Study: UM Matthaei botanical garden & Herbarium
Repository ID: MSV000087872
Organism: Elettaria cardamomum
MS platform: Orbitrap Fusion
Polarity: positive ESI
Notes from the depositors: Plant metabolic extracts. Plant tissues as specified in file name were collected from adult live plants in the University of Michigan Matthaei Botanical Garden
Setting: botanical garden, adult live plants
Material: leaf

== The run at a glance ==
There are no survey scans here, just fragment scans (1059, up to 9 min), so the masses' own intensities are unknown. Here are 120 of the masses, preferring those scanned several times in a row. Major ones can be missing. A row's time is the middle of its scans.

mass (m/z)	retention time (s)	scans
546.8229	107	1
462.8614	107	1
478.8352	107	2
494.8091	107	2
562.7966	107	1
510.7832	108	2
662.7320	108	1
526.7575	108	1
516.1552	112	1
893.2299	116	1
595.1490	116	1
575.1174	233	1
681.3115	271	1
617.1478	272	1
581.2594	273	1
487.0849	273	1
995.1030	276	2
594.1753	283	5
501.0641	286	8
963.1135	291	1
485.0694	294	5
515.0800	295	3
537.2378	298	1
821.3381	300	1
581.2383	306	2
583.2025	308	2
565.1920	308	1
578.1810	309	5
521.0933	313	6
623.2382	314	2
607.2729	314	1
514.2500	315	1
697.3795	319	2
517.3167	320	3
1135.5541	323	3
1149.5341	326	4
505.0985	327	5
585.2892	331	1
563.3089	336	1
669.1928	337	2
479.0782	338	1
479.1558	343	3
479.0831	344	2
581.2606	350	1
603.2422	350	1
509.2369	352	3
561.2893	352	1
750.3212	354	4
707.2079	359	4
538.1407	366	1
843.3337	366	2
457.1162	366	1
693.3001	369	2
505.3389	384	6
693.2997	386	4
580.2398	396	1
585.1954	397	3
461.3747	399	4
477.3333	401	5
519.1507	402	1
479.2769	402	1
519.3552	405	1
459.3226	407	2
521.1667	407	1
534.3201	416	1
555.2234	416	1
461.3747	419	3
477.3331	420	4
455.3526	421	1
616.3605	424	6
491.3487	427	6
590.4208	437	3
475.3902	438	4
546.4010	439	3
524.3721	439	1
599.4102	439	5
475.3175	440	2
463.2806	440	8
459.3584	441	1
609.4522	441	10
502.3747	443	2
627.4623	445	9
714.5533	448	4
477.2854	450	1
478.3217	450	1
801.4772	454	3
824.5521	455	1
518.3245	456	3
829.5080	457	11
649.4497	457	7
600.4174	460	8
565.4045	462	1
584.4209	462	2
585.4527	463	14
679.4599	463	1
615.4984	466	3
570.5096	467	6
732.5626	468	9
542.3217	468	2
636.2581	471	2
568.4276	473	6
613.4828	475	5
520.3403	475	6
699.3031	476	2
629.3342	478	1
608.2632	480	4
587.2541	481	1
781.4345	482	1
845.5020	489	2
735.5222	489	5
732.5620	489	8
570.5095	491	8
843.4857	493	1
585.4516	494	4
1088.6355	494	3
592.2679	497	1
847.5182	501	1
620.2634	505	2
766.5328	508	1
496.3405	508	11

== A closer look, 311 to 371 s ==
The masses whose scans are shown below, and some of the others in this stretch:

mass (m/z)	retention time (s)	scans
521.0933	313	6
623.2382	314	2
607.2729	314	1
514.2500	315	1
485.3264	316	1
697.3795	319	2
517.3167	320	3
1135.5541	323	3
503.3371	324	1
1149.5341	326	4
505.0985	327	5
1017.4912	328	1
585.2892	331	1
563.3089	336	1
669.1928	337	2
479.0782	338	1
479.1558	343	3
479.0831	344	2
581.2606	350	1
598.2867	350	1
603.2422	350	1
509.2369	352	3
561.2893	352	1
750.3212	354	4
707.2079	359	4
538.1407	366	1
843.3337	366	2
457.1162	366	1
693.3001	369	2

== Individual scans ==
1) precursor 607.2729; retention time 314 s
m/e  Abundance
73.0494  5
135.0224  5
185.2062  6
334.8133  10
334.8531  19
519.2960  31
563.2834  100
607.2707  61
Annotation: Ion formula probably C29H44NaO12+. Confidence 0.85.
Fragment ions: m/z 607.2707 C29H44NaO12+ (precursor); m/z 563.2834 C28H44NaO10+

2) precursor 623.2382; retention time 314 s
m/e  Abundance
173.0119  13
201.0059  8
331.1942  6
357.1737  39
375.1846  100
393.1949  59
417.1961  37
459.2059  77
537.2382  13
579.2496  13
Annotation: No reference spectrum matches. No formula scored well. Mass differences fit CO2 to 579.2496, C3H2O3 to 537.2382.

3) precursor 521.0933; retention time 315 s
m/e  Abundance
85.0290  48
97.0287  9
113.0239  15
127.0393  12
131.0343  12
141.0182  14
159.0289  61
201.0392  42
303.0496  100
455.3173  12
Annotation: The ion is C23H21O14+. Confidence 1.00.
Fragment ions: m/z 303.0496 C15H11O7+; m/z 201.0392 C8H9O6+; m/z 159.0289 C6H7O5+; m/z 141.0182 C6H5O4+; m/z 131.0343 C5H7O4+; m/z 127.0393 C6H7O3+; m/z 113.0239 C5H5O3+; m/z 97.0287 C5H5O2+; m/z 85.0290 C4H5O2+

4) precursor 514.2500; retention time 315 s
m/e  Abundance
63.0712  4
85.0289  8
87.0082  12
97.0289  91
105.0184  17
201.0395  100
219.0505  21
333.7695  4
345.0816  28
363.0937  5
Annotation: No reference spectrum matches. No formula scored well. By mass alone: 105.0184 C3H5O4+, 97.0289 C5H5O2+, 87.0082 C3H3O3+, 85.0289 C4H5O2+.

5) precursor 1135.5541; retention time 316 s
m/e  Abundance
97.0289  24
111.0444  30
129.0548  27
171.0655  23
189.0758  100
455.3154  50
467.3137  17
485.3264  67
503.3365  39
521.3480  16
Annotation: [M+H]+ of C54H86O25; a weak lead is CC(=O)OC1C(O)C(OC2C(OC(=O)C34CCC(C)(C)CC3C3=CCC5C6(C)CC(O)C(OC7OC(CO)C(O)C(O)C7O)C(CO)(CO)C6CCC5(C)C3(C)CC4O)OCC(O)C2O)OC(C)C1OC1OCC(O)C(O)C1O or something close to it. Confidence 0.52.
Fragment ions: m/z 503.3365 C30H47O6+; m/z 485.3264 C30H45O5+; m/z 467.3137 C30H43O4+; m/z 455.3154 C29H43O4+; m/z 189.0758 C8H13O5+; m/z 171.0655 C8H11O4+; m/z 129.0548 C6H9O3+; m/z 111.0444 C6H7O2+; m/z 97.0289 C5H5O2+

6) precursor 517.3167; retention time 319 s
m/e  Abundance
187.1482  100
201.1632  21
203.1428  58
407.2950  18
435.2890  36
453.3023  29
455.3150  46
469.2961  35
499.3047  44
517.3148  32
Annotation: The ion is C30H45O7+. Confidence 1.00.
Fragment ions: m/z 517.3148 C30H45O7+ (precursor); m/z 499.3047 C30H43O6+; m/z 469.2961 C29H41O5+; m/z 455.3150 C29H43O4+; m/z 453.3023 C29H41O4+; m/z 435.2890 C29H39O3+; m/z 407.2950 C28H39O2+; m/z 203.1428 C14H19O+; m/z 201.1632 C15H21+; m/z 187.1482 C14H19+

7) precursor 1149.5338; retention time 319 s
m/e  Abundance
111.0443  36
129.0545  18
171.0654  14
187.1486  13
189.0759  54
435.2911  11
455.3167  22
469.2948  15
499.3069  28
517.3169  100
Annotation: Likely formula C54H84O26 ([M+H]+, ion C54H85O26+). Confidence 0.95.
Fragment ions: m/z 517.3169 C30H45O7+; m/z 499.3069 C30H43O6+; m/z 469.2948 C29H41O5+; m/z 455.3167 C29H43O4+; m/z 435.2911 C29H39O3+; m/z 189.0759 C8H13O5+; m/z 187.1486 C14H19+; m/z 171.0654 C8H11O4+; m/z 129.0545 C6H9O3+; m/z 111.0443 C6H7O2+

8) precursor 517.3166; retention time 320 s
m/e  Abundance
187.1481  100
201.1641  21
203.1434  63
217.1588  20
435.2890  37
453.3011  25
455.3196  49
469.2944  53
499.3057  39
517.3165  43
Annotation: Likely formula C30H44O7 ([M+H]+, ion C30H45O7+). Confidence 0.75.
Fragment ions: m/z 517.3165 C30H45O7+ (precursor); m/z 499.3057 C30H43O6+; m/z 469.2944 C29H41O5+; m/z 453.3011 C29H41O4+; m/z 435.2890 C29H39O3+; m/z 217.1588 C15H21O+; m/z 203.1434 C14H19O+; m/z 201.1641 C15H21+; m/z 187.1481 C14H19+

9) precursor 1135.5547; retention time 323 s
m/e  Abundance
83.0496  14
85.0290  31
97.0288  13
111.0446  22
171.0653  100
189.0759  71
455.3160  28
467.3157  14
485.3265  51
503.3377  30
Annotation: [M+H]+ of C54H86O25; a weak lead is CC(=O)OC1C(O)C(OC2C(OC(=O)C34CCC(C)(C)CC3C3=CCC5C6(C)CC(O)C(OC7OC(CO)C(O)C(O)C7O)C(CO)(CO)C6CCC5(C)C3(C)CC4O)OCC(O)C2O)OC(C)C1OC1OCC(O)C(O)C1O or something close to it. Confidence 0.52.
Fragment ions: m/z 503.3377 C30H47O6+; m/z 485.3265 C30H45O5+; m/z 467.3157 C30H43O4+; m/z 455.3160 C29H43O4+; m/z 189.0759 C8H13O5+; m/z 171.0653 C8H11O4+; m/z 111.0446 C6H7O2+; m/z 97.0288 C5H5O2+; m/z 85.0290 C4H5O2+; m/z 83.0496 C5H7O+

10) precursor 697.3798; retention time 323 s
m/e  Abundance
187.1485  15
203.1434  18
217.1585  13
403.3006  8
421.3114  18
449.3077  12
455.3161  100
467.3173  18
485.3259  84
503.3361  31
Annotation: Likely formula C36H56O13 ([M+H]+, ion C36H57O13+). Confidence 0.99. Class: Steroids and steroid derivatives.
Fragment ions: m/z 503.3361 C30H47O6+; m/z 485.3259 C30H45O5+; m/z 467.3173 C30H43O4+; m/z 455.3161 C29H43O4+; m/z 421.3114 C29H41O2+; m/z 217.1585 C15H21O+; m/z 203.1434 C14H19O+; m/z 187.1485 C14H19+

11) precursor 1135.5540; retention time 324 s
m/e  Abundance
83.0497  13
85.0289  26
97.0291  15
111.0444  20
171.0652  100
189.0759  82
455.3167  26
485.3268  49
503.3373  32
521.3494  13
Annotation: [M+H]+ of C54H86O25; a weak lead is CC(=O)OC1C(O)C(OC2C(OC(=O)C34CCC(C)(C)CC3C3=CCC5C6(C)CC(O)C(OC7OC(CO)C(O)C(O)C7O)C(CO)(CO)C6CCC5(C)C3(C)CC4O)OCC(O)C2O)OC(C)C1OC1OCC(O)C(O)C1O or something close to it. Confidence 0.52.
Fragment ions: m/z 503.3373 C30H47O6+; m/z 485.3268 C30H45O5+; m/z 455.3167 C29H43O4+; m/z 189.0759 C8H13O5+; m/z 171.0652 C8H11O4+; m/z 111.0444 C6H7O2+; m/z 97.0291 C5H5O2+; m/z 85.0289 C4H5O2+; m/z 83.0497 C5H7O+

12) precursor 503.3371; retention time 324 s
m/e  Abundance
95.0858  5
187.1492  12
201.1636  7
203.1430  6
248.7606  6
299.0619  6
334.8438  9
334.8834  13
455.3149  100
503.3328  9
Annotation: Ion formula probably C30H47O6+. May be an in-source fragment. Confidence 0.84.
Fragment ions: m/z 503.3328 C30H47O6+ (precursor); m/z 455.3149 C29H43O4+; m/z 203.1430 C14H19O+; m/z 201.1636 C15H21+; m/z 187.1492 C14H19+; m/z 95.0858 C7H11+

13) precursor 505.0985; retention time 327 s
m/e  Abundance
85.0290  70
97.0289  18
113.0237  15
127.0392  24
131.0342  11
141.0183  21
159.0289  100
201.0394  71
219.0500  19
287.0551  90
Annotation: The ion is C23H21O13+. Confidence 1.00. Class: Flavonoids.
Fragment ions: m/z 287.0551 C15H11O6+; m/z 219.0500 C8H11O7+; m/z 201.0394 C8H9O6+; m/z 159.0289 C6H7O5+; m/z 141.0183 C6H5O4+; m/z 131.0342 C5H7O4+; m/z 127.0392 C6H7O3+; m/z 113.0237 C5H5O3+; m/z 97.0289 C5H5O2+; m/z 85.0290 C4H5O2+

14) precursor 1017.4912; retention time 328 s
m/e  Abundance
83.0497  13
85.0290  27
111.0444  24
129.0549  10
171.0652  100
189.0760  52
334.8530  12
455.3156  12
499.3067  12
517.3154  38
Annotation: Likely formula C49H76O22 ([M+H]+, ion C49H77O22+). Confidence 0.90.
Fragment ions: m/z 517.3154 C30H45O7+; m/z 499.3067 C30H43O6+; m/z 455.3156 C29H43O4+; m/z 189.0760 C8H13O5+; m/z 171.0652 C8H11O4+; m/z 129.0549 C6H9O3+; m/z 111.0444 C6H7O2+; m/z 85.0290 C4H5O2+; m/z 83.0497 C5H7O+

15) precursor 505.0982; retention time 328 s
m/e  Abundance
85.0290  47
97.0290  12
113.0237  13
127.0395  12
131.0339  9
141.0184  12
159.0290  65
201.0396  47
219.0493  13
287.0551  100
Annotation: [M+H]+ of C23H20O13; a weak lead is CC(=O)OC1C(Oc2c(-c3ccc(O)cc3)oc3cc(O)cc(O)c3c2=O)OC(C(=O)O)C(O)C1O or something close to it. Confidence 0.52. Class: Flavonoids.
Possible structures for C23H20O13 [M+H]+ (probability): 0.16 CC(=O)OC1C(Oc2c(-c3ccc(O)cc3)oc3cc(O)cc(O)c3c2=O)OC(C(=O)O)C(O)C1O; 0.05 CC(=O)OC1C(O)C(Oc2c(-c3ccc(O)cc3)oc3cc(O)cc(O)c3c2=O)OC(C(=O)O)C1O; 0.79 something else
Fragment ions: m/z 287.0551 C15H11O6+; m/z 219.0493 C8H11O7+; m/z 201.0396 C8H9O6+; m/z 159.0290 C6H7O5+; m/z 141.0184 C6H5O4+; m/z 131.0339 C5H7O4+; m/z 127.0395 C6H7O3+; m/z 113.0237 C5H5O3+; m/z 97.0290 C5H5O2+; m/z 85.0290 C4H5O2+

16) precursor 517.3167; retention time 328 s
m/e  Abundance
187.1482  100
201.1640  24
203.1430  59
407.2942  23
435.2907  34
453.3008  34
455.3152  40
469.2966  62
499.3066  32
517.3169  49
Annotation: Likely formula C30H44O7 ([M+H]+, ion C30H45O7+). Confidence 0.75.
Fragment ions: m/z 517.3169 C30H45O7+ (precursor); m/z 499.3066 C30H43O6+; m/z 469.2966 C29H41O5+; m/z 455.3152 C29H43O4+; m/z 453.3008 C29H41O4+; m/z 435.2907 C29H39O3+; m/z 407.2942 C28H39O2+; m/z 203.1430 C14H19O+; m/z 201.1640 C15H21+; m/z 187.1482 C14H19+

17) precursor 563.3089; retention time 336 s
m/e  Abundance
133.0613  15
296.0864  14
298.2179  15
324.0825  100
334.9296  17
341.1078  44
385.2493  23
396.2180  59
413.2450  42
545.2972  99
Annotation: Ion formula probably C27H47O12+. A better scan would help confirm this. Much of the strong signal is not assigned to this ion.

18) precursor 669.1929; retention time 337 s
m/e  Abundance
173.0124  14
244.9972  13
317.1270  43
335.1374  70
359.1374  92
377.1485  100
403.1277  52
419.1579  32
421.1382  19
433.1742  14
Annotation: Ion formula probably C30H35O17+. What was isolated is the M+2 isotope of that ion.

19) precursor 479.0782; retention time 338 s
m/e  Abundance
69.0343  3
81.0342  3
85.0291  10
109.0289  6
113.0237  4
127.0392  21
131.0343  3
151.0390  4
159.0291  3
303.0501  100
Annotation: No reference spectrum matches. Candidate ion formulas, none certain: C16H19N2O15+ 0.33. By mass alone: 127.0392 C6H7O3+, 109.0289 C6H5O2+, 85.0291 C4H5O2+.

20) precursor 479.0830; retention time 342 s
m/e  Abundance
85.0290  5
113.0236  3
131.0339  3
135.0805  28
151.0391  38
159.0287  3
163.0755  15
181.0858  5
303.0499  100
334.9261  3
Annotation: Ion formula probably C21H19O13+. A better scan would help confirm this. Confidence 0.55.
Possible structures for C21H18O13 [M+H]+ (probability): 0.32 Quercetin-3-O-glucuronide, O=C(O)C1OC(Oc2c(-c3ccc(O)c(O)c3)oc3cc(O)cc(O)c3c2=O)C(O)C(O)C1O; 0.04 quercetin-3'-glucuronide, O=C(O)C1OC(Oc2cc(-c3oc4cc(O)cc(O)c4c(=O)c3O)ccc2O)C(O)C(O)C1O; 0.64 something else
Fragment ions: m/z 303.0499 C15H11O7+; m/z 181.0858 C10H13O3+; m/z 163.0755 C10H11O2+; m/z 151.0391 C8H7O3+; m/z 135.0805 C9H11O+; m/z 85.0290 C4H5O2+

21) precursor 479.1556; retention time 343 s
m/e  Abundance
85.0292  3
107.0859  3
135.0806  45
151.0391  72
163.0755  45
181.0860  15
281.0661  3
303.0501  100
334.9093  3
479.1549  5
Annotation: Ion formula probably C23H27O11+. A better scan would help confirm this. Confidence 0.78.
Fragment ions: m/z 479.1549 C23H27O11+ (precursor); m/z 303.0501 C15H11O7+; m/z 181.0860 C10H13O3+; m/z 163.0755 C10H11O2+; m/z 151.0391 C8H7O3+; m/z 135.0806 C9H11O+

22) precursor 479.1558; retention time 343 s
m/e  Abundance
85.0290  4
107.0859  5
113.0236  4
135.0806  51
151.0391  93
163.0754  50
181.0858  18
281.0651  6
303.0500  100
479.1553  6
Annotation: Ion formula probably C23H27O11+. A better scan would help confirm this. Confidence 0.78.
Fragment ions: m/z 479.1553 C23H27O11+ (precursor); m/z 303.0500 C15H11O7+; m/z 281.0651 C13H13O7+; m/z 181.0858 C10H13O3+; m/z 163.0754 C10H11O2+; m/z 151.0391 C8H7O3+; m/z 135.0806 C9H11O+; m/z 113.0236 C5H5O3+; m/z 107.0859 C8H11+

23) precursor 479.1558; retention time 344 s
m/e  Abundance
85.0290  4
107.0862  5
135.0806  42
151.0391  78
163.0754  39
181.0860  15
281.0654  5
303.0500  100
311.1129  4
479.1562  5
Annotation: Ion formula probably C23H27O11+. A better scan would help confirm this. Confidence 0.79.
Fragment ions: m/z 479.1562 C23H27O11+ (precursor); m/z 311.1129 C15H19O7+; m/z 303.0500 C15H11O7+; m/z 281.0654 C13H13O7+; m/z 181.0860 C10H13O3+; m/z 163.0754 C10H11O2+; m/z 151.0391 C8H7O3+; m/z 135.0806 C9H11O+; m/z 107.0862 C8H11+; m/z 85.0290 C4H5O2+

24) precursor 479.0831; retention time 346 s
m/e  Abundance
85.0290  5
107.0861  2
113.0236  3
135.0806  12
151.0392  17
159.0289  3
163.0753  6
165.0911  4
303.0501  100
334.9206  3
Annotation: Level 3: C21H18O13 | [M+H]+ | Quercetin-3-O-glucuronide or isomer | O=C(O)C1OC(Oc2c(-c3ccc(O)c(O)c3)oc3cc(O)cc(O)c3c2=O)C(O)C(O)C1O.
Fragment ions: m/z 303.0501 C15H11O7+; m/z 159.0289 C6H7O5+; m/z 113.0236 C5H5O3+; m/z 85.0290 C4H5O2+

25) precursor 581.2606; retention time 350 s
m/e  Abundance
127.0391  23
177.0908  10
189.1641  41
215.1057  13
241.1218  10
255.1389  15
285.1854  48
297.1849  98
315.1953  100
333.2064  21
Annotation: Likely formula C29H40O12 ([M+H]+, ion C29H41O12+). Confidence 0.73.
Fragment ions: m/z 333.2064 C20H29O4+; m/z 315.1953 C20H27O3+; m/z 297.1849 C20H25O2+; m/z 285.1854 C19H25O2+; m/z 255.1389 C17H19O2+; m/z 241.1218 C16H17O2+; m/z 189.1641 C14H21+; m/z 177.0908 C11H13O2+; m/z 127.0391 C6H7O3+

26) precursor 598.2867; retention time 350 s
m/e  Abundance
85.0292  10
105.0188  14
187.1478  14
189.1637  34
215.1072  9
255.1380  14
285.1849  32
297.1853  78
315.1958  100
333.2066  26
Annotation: Appears at about the same time as scan 25, and the two masses fit one molecule, C29H40O12, as [M+H]+ there and [M+NH4]+ here. The ion is then C29H44NO12+.
Fragment ions: m/z 333.2066 C20H29O4+; m/z 315.1958 C20H27O3+; m/z 297.1853 C20H25O2+; m/z 285.1849 C19H25O2+; m/z 255.1380 C17H19O2+; m/z 215.1072 C14H15O2+; m/z 189.1637 C14H21+; m/z 187.1478 C14H19+; m/z 105.0188 C3H5O4+; m/z 85.0292 C4H5O2+

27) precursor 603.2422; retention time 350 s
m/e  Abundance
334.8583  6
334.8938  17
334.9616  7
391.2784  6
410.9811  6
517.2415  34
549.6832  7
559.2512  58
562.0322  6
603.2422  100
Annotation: Elutes with scan 25, and together they fit one molecule, C29H40O12, as [M+H]+ there and [M+Na]+ here. So this ion is probably C29H40NaO12+.
Fragment ions: m/z 603.2422 C29H40NaO12+ (precursor); m/z 559.2512 C28H40NaO10+; m/z 517.2415 C26H38NaO9+

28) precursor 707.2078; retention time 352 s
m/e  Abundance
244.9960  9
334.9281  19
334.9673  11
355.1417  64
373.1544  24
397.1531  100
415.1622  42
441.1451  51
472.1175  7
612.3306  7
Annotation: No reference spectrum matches. Candidate ion formulas, none certain: C35H35N2O14+ 0.14.

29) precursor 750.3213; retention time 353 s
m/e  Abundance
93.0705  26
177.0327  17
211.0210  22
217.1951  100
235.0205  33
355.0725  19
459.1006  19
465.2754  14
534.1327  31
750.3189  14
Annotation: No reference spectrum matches. No formula scored well. By mass alone: 93.0705 C7H9+.

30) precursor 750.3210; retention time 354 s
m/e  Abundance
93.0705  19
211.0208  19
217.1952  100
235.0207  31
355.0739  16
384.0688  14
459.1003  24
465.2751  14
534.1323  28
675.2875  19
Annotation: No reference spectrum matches. No formula scored well. Mass differences fit C2H5NO2 to 675.2875. By mass alone: 93.0705 C7H9+.

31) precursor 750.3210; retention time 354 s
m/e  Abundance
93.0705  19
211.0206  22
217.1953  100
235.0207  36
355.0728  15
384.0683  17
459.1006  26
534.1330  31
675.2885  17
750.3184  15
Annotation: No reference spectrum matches. No formula scored well. Mass differences fit C2H5NO2 to 675.2885. By mass alone: 93.0705 C7H9+.

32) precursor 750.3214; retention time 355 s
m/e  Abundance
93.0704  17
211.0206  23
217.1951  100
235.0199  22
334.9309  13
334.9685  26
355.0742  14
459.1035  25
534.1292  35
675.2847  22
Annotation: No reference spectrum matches. No formula scored well. By mass alone: 93.0704 C7H9+.

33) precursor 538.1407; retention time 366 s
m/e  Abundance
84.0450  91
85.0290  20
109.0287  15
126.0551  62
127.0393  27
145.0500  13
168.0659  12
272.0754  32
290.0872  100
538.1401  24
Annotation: Ion formula probably C20H28NO16+. Confidence 0.75.
Fragment ions: m/z 538.1401 C20H28NO16+ (precursor); m/z 290.0872 C11H16NO8+; m/z 272.0754 C11H14NO7+; m/z 168.0659 C8H10NO3+; m/z 145.0500 C6H9O4+; m/z 127.0393 C6H7O3+; m/z 126.0551 C6H8NO2+; m/z 109.0287 C6H5O2+; m/z 85.0290 C4H5O2+; m/z 84.0450 C4H6NO+

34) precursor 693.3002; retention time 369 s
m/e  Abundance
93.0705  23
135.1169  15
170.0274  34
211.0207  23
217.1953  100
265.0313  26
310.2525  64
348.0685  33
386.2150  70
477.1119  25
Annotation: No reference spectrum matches. No formula scored well. By mass alone: 135.1169 C10H15+, 93.0705 C7H9+.

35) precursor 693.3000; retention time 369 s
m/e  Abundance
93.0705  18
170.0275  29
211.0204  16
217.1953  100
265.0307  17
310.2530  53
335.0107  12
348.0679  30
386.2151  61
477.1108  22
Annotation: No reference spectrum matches. No formula scored well. By mass alone: 93.0705 C7H9+.

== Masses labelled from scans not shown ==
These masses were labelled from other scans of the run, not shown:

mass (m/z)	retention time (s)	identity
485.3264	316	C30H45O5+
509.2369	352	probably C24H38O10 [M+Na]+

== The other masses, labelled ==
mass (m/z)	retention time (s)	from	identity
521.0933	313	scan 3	C23H21O14+
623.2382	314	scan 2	no label
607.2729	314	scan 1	tentatively C29H44NaO12+
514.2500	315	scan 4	no label
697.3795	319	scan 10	probably C36H56O13 [M+H]+
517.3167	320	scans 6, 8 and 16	probably C30H44O7 [M+H]+
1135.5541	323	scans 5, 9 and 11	tentatively CC(=O)OC1C(O)C(OC2C(OC(=O)C34CCC(C)(C)CC3C3=CCC5C6(C)CC(O)C(OC7OC(CO)C(O)C(O)C7O)C(CO)(CO)C6CCC5(C)C3(C)CC4O)OCC(O)C2O)OC(C)C1OC1OCC(O)C(O)C1O or an isomer, C54H86O25 [M+H]+
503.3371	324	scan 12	tentatively C30H47O6+
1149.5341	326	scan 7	probably C54H84O26 [M+H]+
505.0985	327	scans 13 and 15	tentatively CC(=O)OC1C(Oc2c(-c3ccc(O)cc3)oc3cc(O)cc(O)c3c2=O)OC(C(=O)O)C(O)C1O or an isomer, C23H20O13 [M+H]+
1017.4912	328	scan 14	probably C49H76O22 [M+H]+
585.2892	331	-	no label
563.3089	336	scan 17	tentatively C27H47O12+ (the spectrum may be mixed)
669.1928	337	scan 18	perhaps an isotope peak of C30H35O17+
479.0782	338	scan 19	no label
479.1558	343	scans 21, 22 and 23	tentatively C23H27O11+
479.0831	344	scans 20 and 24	tentatively Quercetin-3-O-glucuronide or an isomer, C21H18O13 [M+H]+
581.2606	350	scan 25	probably C29H40O12 [M+H]+
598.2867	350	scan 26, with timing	probably [M+NH4]+ of the molecule that gives 581.2606 (C29H40O12)
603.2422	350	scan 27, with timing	probably [M+Na]+ of the molecule that gives 581.2606 (C29H40O12)
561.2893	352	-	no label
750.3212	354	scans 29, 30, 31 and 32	no label
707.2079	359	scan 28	no label
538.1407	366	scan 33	tentatively C20H28NO16+
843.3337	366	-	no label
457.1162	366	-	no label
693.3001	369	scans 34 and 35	no label

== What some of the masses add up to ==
- At 350 s, 3 masses probably come from one molecule, C29H40O12: 581.2606 [M+H]+, 603.2422 [M+Na]+ and 598.2867 [M+NH4]+.